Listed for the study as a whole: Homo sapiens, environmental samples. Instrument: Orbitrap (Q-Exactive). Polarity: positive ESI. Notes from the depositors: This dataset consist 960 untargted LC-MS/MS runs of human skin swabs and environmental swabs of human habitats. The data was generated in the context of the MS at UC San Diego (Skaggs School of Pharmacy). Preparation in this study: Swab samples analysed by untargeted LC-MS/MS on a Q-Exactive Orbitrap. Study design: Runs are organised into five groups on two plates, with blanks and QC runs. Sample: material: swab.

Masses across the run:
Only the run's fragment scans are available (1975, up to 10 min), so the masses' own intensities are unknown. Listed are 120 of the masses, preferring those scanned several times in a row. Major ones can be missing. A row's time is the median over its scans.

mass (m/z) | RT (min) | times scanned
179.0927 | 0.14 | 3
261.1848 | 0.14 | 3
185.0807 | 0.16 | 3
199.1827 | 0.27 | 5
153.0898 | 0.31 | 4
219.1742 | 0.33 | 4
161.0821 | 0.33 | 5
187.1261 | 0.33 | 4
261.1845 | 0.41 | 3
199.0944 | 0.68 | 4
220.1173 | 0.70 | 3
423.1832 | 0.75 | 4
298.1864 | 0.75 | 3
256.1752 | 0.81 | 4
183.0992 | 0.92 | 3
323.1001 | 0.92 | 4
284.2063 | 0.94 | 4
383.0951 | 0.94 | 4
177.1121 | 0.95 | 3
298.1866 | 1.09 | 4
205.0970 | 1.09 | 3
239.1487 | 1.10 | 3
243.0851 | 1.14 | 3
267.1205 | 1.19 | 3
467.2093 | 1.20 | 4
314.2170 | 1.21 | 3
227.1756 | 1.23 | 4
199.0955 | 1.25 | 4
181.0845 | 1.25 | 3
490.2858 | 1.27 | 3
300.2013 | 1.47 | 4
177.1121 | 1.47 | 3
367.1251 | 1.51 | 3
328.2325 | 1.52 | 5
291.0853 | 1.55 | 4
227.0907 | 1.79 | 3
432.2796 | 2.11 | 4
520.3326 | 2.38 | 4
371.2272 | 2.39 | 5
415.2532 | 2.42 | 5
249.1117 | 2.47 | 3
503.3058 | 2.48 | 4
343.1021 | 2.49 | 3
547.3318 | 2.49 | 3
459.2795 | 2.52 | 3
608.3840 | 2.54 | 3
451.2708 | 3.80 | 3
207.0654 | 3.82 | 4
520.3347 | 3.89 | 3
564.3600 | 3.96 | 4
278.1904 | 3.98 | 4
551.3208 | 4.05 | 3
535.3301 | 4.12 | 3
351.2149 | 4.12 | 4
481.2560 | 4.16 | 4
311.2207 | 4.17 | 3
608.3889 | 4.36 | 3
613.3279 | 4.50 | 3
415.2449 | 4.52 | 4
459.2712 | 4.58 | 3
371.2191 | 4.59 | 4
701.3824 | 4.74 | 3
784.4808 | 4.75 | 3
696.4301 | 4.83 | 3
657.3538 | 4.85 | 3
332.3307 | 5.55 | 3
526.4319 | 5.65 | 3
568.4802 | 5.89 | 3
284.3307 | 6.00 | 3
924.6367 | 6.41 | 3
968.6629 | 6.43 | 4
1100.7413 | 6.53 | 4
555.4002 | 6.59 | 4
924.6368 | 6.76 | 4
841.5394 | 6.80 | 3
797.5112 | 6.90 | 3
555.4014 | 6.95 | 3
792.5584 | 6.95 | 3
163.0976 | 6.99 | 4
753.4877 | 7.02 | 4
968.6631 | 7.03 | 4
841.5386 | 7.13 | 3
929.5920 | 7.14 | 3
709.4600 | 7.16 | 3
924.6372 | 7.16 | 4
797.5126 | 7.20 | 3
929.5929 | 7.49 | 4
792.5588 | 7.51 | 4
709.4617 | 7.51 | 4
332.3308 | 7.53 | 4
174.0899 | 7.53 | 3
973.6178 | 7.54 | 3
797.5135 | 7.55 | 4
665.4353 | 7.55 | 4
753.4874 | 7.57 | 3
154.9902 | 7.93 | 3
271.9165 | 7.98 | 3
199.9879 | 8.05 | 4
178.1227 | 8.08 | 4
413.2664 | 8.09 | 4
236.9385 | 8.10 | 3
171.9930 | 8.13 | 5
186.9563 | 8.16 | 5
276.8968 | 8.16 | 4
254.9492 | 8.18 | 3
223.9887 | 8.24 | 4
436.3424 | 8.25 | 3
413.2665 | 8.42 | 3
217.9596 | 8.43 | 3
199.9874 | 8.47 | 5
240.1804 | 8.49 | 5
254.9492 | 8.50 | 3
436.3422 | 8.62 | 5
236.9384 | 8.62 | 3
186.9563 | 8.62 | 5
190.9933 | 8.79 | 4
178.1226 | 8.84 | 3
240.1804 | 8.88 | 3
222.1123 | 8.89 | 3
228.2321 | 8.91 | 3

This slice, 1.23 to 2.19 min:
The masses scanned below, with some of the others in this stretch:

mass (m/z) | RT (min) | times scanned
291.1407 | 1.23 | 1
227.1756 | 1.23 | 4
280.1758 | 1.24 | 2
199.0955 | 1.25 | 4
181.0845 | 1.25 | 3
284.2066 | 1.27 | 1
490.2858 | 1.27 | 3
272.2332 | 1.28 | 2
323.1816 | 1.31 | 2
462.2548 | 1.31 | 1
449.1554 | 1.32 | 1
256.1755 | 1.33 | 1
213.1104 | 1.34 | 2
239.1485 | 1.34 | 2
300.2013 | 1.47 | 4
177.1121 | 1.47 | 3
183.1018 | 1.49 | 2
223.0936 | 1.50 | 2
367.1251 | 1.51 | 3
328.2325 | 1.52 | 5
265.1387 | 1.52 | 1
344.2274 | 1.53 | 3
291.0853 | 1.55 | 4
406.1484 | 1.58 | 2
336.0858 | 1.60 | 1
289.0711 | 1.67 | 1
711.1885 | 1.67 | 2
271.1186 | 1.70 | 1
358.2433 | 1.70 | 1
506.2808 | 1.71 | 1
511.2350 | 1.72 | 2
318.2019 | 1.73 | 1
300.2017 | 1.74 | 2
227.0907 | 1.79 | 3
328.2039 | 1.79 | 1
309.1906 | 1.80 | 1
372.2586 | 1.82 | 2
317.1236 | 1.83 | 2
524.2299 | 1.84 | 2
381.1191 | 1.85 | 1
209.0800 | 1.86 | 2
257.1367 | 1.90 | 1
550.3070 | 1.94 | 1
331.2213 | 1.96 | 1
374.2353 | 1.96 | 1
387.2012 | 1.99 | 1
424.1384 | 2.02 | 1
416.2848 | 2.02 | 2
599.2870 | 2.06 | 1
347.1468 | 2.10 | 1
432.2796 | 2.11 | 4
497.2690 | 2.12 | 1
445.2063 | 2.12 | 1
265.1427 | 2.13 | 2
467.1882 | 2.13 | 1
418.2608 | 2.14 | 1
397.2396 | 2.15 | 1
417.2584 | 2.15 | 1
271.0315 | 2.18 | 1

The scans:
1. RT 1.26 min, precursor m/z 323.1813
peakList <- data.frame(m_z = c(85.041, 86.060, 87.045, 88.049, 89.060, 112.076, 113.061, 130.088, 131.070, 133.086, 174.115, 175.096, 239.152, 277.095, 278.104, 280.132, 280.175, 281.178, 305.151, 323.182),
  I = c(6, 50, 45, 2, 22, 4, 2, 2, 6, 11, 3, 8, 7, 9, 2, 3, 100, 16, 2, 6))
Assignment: Formula candidates: C13H27N2O7+, score 0.42. Precursor loses HNCO to 280.175. Fragments with one fitting formula: 131.070 C6H11O3+, 89.060 C4H9O2+, 87.045 C4H7O2+, 86.060 C4H8NO+.

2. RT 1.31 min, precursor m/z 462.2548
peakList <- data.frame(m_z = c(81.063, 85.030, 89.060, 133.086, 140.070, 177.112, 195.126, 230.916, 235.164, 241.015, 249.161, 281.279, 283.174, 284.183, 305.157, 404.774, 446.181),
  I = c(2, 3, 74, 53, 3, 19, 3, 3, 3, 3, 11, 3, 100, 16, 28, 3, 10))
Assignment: Likely formula C18H36O12 ([M+NH4]+, ion C18H40NO12+).
Peak assignments: 283.174 = C12H27O7+ | 89.060 = C4H9O2+
Chance of each structure for C18H36O12 [M+NH4]+: OCCOCCOCCOCCOCCOCCOC1OC(CO)C(O)C(O)C1O (in silico) (0.20) | other (0.80)

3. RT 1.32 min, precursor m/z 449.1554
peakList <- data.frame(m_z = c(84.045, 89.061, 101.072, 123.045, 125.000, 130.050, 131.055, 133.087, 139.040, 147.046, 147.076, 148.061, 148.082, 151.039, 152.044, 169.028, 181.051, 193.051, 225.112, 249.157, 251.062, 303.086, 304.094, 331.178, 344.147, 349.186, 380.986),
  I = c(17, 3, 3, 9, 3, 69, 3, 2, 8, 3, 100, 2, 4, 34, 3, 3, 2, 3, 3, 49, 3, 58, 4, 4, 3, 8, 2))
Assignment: Likely formula C21H24N2O9 ([M+H]+, ion C21H25N2O9+).
Peak assignments: 303.086 = C16H15O6+ | 151.039 = C8H7O3+ | 147.076 = C5H11N2O3+ | 130.050 = C5H8NO3+ | 84.045 = C4H6NO+
Chance of each structure for C21H24N2O9 [M+H]+: NC(=O)CCC(NCc1c(O)cc(O)c2c1OC(c1ccc(O)c(O)c1)C(O)C2)C(=O)O (in silico) (0.15) | other (0.85)

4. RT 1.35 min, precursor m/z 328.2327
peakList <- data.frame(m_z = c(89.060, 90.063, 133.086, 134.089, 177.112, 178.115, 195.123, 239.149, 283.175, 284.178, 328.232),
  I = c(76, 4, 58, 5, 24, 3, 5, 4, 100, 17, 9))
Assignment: [M+NH4]+ of C14H30O7; best candidate, uncertain: CCOCCOCCOCCOCCOCCOCCO. Likely class: Organooxygen compounds.
Peak assignments: 328.232 = C14H34NO7+ (precursor) | 283.175 = C12H27O7+ (loss of C2H7N) | 195.123 = C8H19O5+ | 89.060 = C4H9O2+
Chance of each structure for C14H30O7 [M+NH4]+: CCOCCOCCOCCOCCOCCOCCO (0.62) | other (0.38)

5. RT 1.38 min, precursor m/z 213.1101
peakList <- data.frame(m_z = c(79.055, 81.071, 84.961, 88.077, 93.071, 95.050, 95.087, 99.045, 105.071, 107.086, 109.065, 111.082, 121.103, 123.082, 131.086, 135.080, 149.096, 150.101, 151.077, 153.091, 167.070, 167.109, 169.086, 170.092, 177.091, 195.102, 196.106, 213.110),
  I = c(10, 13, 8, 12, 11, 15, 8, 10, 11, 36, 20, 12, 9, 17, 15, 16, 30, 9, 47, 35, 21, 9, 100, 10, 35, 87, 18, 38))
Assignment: Ion formula probably C9H18NaO4+. This spectrum alone may not be enough to confirm it.

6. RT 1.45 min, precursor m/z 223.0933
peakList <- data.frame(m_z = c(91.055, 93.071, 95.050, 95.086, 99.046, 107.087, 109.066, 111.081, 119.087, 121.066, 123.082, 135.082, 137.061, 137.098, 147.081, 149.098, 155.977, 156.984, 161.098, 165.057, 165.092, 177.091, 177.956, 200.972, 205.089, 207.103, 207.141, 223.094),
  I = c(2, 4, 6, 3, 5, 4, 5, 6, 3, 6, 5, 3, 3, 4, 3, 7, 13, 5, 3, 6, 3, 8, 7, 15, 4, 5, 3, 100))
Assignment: Ion formula C10H16NaO4+; adduct and structure open. This scan alone may not settle the call.

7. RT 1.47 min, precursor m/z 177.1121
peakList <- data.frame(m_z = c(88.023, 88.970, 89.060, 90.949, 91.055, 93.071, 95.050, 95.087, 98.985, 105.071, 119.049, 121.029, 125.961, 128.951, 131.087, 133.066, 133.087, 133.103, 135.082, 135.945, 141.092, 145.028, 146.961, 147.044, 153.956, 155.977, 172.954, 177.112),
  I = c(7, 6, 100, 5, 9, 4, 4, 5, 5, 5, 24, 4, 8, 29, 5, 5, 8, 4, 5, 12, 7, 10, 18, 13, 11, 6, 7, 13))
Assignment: Ion formula probably C8H17O4+. Much of the strong signal is not assigned to this ion.

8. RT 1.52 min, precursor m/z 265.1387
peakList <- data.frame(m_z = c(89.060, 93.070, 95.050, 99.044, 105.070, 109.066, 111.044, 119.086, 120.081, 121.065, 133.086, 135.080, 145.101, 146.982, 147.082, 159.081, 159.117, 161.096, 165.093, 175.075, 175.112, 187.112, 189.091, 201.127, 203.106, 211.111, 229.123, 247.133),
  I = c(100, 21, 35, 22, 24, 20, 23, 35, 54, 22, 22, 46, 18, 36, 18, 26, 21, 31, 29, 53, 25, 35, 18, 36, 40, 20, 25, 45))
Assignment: Fragments with one fitting formula: 159.117 C12H15+, 120.081 C8H10N+, 119.086 C9H11+, 105.070 C8H9+, 99.044 C5H7O2+, 95.050 C6H7O+, 93.070 C7H9+, 89.060 C4H9O2+.

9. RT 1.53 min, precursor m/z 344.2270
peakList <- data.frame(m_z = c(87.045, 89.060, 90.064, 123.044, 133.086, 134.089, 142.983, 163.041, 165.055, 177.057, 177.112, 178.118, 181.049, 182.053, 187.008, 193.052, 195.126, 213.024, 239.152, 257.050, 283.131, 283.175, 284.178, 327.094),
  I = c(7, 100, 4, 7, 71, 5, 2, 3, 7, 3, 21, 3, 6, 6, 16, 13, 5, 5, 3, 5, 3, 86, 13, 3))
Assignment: Likely heptaethylene glycol, OCCOCCOCCOCCOCCOCCOCCO (C14H30O8, [M+NH4]+).
Peak assignments: 283.175 = C12H27O7+ from *OCCOCCOCCOCCOCCOCCO | 165.055 = C9H9O3+ | 123.044 = C7H7O2+ | 89.060 = C4H9O2+ from *CCOCCO | 87.045 = C4H7O2+
Chance of each structure for C14H30O8 [M+NH4]+: heptaethylene glycol, OCCOCCOCCOCCOCCOCCOCCO (0.77) | other (0.23)

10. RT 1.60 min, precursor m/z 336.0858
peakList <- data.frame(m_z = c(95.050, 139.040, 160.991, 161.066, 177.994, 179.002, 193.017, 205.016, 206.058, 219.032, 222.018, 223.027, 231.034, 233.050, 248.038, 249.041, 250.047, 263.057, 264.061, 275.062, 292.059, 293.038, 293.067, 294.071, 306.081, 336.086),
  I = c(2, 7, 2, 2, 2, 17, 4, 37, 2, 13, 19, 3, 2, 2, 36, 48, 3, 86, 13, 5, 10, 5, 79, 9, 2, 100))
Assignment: Formula candidates: C11H18N3O7S+, score 0.14.

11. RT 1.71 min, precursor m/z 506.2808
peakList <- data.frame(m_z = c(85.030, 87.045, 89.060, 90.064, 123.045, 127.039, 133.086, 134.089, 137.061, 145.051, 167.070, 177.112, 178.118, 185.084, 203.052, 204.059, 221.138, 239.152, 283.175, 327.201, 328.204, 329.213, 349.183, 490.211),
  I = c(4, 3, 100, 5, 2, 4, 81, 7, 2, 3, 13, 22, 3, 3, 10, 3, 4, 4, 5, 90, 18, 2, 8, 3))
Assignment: Likely formula C20H40O13 ([M+NH4]+, ion C20H44NO13+). Likely class: Organooxygen compounds.
Peak assignments: 327.201 = C14H31O8+ | 283.175 = C12H27O7+ | 167.070 = C9H11O3+ | 127.039 = C6H7O3+ | 89.060 = C4H9O2+
Chance of each structure for C20H40O13 [M+NH4]+: OCCOCCOCCOCCOCCOCCOCCOC1OC(CO)C(O)C(O)C1O (in silico) (0.20) | other (0.80)

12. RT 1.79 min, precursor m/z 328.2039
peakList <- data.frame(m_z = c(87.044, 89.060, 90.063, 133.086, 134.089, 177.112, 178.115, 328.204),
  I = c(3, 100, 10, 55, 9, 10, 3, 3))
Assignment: [M+H]+ of C14H30O8: heptaethylene glycol, OCCOCCOCCOCCOCCOCCOCCO. Likely class: Organooxygen compounds. The selected precursor is its M+1 isotope peak.

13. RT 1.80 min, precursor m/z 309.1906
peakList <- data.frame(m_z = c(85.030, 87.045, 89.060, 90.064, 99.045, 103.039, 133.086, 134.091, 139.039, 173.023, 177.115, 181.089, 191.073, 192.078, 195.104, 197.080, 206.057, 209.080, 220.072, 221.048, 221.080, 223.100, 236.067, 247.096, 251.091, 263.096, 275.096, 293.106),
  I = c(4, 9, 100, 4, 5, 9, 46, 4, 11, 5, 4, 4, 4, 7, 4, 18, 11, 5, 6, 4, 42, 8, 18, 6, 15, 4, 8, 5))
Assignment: Ion formula probably C14H29O7+.
Peak assignments: 139.039 = C7H7O3+ | 103.039 = C4H7O3+ | 89.060 = C4H9O2+ | 87.045 = C4H7O2+

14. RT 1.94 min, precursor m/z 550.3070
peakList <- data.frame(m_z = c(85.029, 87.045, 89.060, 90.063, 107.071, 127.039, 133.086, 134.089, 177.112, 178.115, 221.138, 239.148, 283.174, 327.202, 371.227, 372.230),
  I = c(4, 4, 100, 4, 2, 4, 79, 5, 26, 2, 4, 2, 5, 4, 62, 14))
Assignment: Likely formula C22H44O14 ([M+NH4]+, ion C22H48NO14+). Likely class: Organooxygen compounds.
Peak assignments: 371.227 = C16H35O9+ | 283.174 = C12H27O7+ | 89.060 = C4H9O2+ | 87.045 = C4H7O2+ | 85.029 = C4H5O2+
Chance of each structure for C22H44O14 [M+NH4]+: OCCOCCOCCOCCOCCOCCOCCOCCOC1OC(CO)C(O)C(O)C1O (in silico) (0.20) | other (0.80)

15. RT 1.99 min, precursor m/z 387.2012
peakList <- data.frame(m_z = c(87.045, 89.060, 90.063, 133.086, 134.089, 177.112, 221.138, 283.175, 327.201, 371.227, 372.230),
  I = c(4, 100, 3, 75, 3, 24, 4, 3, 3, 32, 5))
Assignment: Likely formula C19H30O8 ([M+H]+, ion C19H31O8+).
Peak assignments: 89.060 = C4H9O2+ | 87.045 = C4H7O2+
Chance of each structure for C19H30O8 [M+H]+: CC(=O)CCC1=C(C)C(=O)C(OC2OC(CO)C(O)C(O)C2O)CC1(C)C (0.06) | Citroside A, CC(=O)C=C=C1C(C)(C)CC(O)CC1(C)OC1OC(CO)C(O)C(O)C1O (0.05) | CC(=O)C=C(O)C1=C(C)CC(OC2OC(CO)C(O)C(O)C2O)CC1(C)C (0.04) | other (0.85)

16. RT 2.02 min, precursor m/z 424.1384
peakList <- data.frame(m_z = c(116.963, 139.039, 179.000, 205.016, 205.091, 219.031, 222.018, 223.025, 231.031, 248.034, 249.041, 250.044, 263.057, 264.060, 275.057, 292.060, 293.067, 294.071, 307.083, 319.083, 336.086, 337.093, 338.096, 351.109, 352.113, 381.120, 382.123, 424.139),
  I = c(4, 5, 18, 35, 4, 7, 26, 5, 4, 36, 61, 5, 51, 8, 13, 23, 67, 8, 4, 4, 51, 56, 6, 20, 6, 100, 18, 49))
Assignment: Formula candidates: C15H26N3O9S+, score 0.23.

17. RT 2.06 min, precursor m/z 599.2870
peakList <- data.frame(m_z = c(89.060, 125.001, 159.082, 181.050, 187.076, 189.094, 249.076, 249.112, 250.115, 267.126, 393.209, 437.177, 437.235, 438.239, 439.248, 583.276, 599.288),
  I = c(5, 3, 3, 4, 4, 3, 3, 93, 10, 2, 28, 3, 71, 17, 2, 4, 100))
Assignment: Likely formula C24H48O15 ([M+Na]+, ion C24H48NaO15+). This ion alone may not settle the call.
Peak assignments: 599.288 = C24H48NaO15+ (precursor) | 437.235 = C18H38NaO10+ | 393.209 = C16H34NaO9+ | 249.112 = C14H17O4+ | 187.076 = C12H11O2+ | 181.050 = C9H9O4+ | 89.060 = C4H9O2+

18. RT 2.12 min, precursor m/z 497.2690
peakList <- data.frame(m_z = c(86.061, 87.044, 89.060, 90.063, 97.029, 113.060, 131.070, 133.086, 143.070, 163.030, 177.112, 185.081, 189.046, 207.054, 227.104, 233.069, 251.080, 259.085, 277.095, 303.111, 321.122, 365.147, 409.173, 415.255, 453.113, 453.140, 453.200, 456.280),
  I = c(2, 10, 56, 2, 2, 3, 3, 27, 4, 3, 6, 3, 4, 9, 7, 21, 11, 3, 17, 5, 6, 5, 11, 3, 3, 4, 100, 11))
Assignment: Fragments with one fitting formula: 89.060 C4H9O2+, 87.044 C4H7O2+.

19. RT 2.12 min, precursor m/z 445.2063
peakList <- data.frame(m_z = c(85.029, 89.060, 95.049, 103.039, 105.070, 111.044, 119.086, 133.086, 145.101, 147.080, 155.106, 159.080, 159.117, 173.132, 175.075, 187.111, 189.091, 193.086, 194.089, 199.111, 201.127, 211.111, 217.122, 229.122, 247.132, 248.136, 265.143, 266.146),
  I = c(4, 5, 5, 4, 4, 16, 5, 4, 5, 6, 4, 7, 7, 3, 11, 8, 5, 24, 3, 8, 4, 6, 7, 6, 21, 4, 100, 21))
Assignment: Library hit: C1(O)(C=CC(C)=CC(=O)O)C2(C)COC1(C)CC(OC1OC(CO)C(O)C(O)C1O)C2; C21H32O10; [M+H]+. Isomers are not excluded. Class: Lipids and lipid-like molecules / Prenol lipids.
Peak assignments: 265.143 = C15H21O4+ | 247.132 = C15H19O3+ | 229.122 = C15H17O2+ | 217.122 = C14H17O2+ | 211.111 = C15H15O+ | 201.127 = C14H17O+ | 199.111 = C14H15O+ | 193.086 = C11H13O3+ | 189.091 = C12H13O2+ | 187.111 = C13H15O+ | 175.075 = C11H11O2+ | 173.132 = C13H17+ | 159.117 = C12H15+ | 159.080 = C11H11O+ | 147.080 = C10H11O+ | 145.101 = C11H13+ | 119.086 = C9H11+ | 111.044 = C6H7O2+ | 105.070 = C8H9+ | 95.049 = C6H7O+ | 85.029 = C4H5O2+

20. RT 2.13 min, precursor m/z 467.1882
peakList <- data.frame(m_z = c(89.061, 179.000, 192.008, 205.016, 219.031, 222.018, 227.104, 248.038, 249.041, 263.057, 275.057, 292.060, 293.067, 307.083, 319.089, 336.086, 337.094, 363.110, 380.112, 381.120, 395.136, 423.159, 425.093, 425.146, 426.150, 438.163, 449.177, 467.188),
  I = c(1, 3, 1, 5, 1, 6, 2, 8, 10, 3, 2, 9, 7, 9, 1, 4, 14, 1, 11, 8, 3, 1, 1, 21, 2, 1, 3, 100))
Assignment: Appears at about the same time as scan 19, and together they fit one molecule, C21H32O10, as [M+H]+ there and [M+Na]+ here. That would make the ion C21H32NaO10+.

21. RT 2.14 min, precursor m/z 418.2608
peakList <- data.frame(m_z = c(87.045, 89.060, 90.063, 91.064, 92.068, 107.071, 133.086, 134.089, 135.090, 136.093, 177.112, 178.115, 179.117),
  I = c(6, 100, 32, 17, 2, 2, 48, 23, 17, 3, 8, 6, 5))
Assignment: Fragments with one fitting formula: 89.060 C4H9O2+, 87.045 C4H7O2+.

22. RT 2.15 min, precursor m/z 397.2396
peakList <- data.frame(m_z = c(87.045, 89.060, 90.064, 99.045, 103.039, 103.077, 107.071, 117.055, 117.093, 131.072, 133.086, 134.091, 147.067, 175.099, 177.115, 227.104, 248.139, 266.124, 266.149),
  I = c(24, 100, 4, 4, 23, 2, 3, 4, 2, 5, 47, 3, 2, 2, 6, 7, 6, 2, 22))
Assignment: Fragments with one fitting formula: 103.039 C4H7O3+, 89.060 C4H9O2+, 87.045 C4H7O2+.

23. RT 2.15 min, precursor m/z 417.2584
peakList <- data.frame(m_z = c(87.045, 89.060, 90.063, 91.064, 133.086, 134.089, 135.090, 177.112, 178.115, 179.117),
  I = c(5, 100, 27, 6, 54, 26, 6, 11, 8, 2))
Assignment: Formula candidates: C20H37N2O7+, score 0.14. Fragments with one fitting formula: 89.060 C4H9O2+, 87.045 C4H7O2+.

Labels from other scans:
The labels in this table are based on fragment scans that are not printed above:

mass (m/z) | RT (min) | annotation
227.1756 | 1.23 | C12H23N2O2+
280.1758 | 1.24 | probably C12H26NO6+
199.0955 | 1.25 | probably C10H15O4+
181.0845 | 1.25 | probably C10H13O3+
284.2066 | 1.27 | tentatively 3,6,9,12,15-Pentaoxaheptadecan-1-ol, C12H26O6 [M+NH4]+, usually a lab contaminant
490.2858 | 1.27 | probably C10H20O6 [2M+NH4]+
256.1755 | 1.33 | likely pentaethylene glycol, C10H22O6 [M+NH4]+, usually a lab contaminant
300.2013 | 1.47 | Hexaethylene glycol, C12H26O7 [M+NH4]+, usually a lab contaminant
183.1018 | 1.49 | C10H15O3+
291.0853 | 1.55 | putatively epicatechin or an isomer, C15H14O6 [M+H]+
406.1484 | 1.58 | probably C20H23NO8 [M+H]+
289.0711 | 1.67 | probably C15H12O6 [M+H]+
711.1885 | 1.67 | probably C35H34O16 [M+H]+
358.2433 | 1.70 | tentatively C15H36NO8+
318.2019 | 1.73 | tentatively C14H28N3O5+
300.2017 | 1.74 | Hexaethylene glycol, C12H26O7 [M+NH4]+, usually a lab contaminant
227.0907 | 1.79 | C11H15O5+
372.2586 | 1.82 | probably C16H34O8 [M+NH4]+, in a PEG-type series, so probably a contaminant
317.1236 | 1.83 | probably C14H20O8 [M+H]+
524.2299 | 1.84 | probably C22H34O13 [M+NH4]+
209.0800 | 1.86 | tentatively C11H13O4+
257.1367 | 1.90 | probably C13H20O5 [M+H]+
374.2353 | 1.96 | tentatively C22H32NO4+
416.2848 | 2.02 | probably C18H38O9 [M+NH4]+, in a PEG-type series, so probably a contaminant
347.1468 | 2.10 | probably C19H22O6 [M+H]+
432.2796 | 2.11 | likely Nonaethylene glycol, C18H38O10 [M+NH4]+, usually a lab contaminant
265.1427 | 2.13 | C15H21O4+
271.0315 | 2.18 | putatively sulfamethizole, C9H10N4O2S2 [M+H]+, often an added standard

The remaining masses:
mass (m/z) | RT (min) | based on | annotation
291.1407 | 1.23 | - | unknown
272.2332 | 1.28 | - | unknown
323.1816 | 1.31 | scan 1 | unknown
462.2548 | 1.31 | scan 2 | probably C18H36O12 [M+NH4]+
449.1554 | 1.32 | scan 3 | probably C21H24N2O9 [M+H]+
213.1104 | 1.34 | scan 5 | tentatively C9H18NaO4+
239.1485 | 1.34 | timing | probably [M+H]+ of the molecule that gives 256.1755 (likely pentaethylene glycol), usually a lab contaminant
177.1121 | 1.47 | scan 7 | tentatively C8H17O4+ (the spectrum may be mixed)
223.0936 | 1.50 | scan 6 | probably C10H16NaO4+
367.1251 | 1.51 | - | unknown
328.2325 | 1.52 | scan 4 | tentatively CCOCCOCCOCCOCCOCCOCCO, C14H30O7 [M+NH4]+, usually a lab contaminant
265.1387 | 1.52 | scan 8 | unknown
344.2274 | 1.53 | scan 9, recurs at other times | likely heptaethylene glycol, C14H30O8 [M+NH4]+, usually a lab contaminant (perhaps background, or a peak's tail)
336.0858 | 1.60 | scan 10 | unknown
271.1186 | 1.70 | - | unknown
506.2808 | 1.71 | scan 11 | probably C20H40O13 [M+NH4]+
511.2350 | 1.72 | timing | probably [M+Na]+ of the molecule that gives 506.2808 (C20H40O13)
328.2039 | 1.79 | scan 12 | perhaps an isotope peak of C14H31O8+
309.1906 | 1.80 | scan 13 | tentatively C14H29O7+
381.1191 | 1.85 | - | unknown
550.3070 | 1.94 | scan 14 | probably C22H44O14 [M+NH4]+
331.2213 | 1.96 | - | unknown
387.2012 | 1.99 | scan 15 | probably C19H30O8 [M+H]+
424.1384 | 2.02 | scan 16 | unknown
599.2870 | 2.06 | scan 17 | probably C24H48O15 [M+Na]+
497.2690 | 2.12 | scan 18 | unknown
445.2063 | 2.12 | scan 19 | putatively CC(C=CC1(O)C2(C)COC1(C)CC(OC1OC(CO)C(O)C(O)C1O)C2)=CC(=O)O or an isomer, C21H32O10 [M+H]+
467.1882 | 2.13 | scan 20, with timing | probably [M+Na]+ of the molecule that gives 445.2063 (C21H32O10)
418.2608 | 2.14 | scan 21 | unknown
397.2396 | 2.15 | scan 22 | unknown
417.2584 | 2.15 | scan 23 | unknown

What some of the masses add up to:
- At 1.33 min, 2 masses probably come from one molecule, likely pentaethylene glycol (C10H22O6), usually a lab contaminant: 256.1755 [M+NH4]+ and 239.1485 [M+H]+.
- At 1.71 min, 2 masses probably come from one molecule, C20H40O13: 506.2808 [M+NH4]+ and 511.2350 [M+Na]+.
- At 2.12 min, 2 masses probably come from one molecule, putatively CC(C=CC1(O)C2(C)COC1(C)CC(OC1OC(CO)C(O)C(O)C1O)C2)=CC(=O)O or an isomer (C21H32O10): 445.2063 [M+H]+ and 467.1882 [M+Na]+.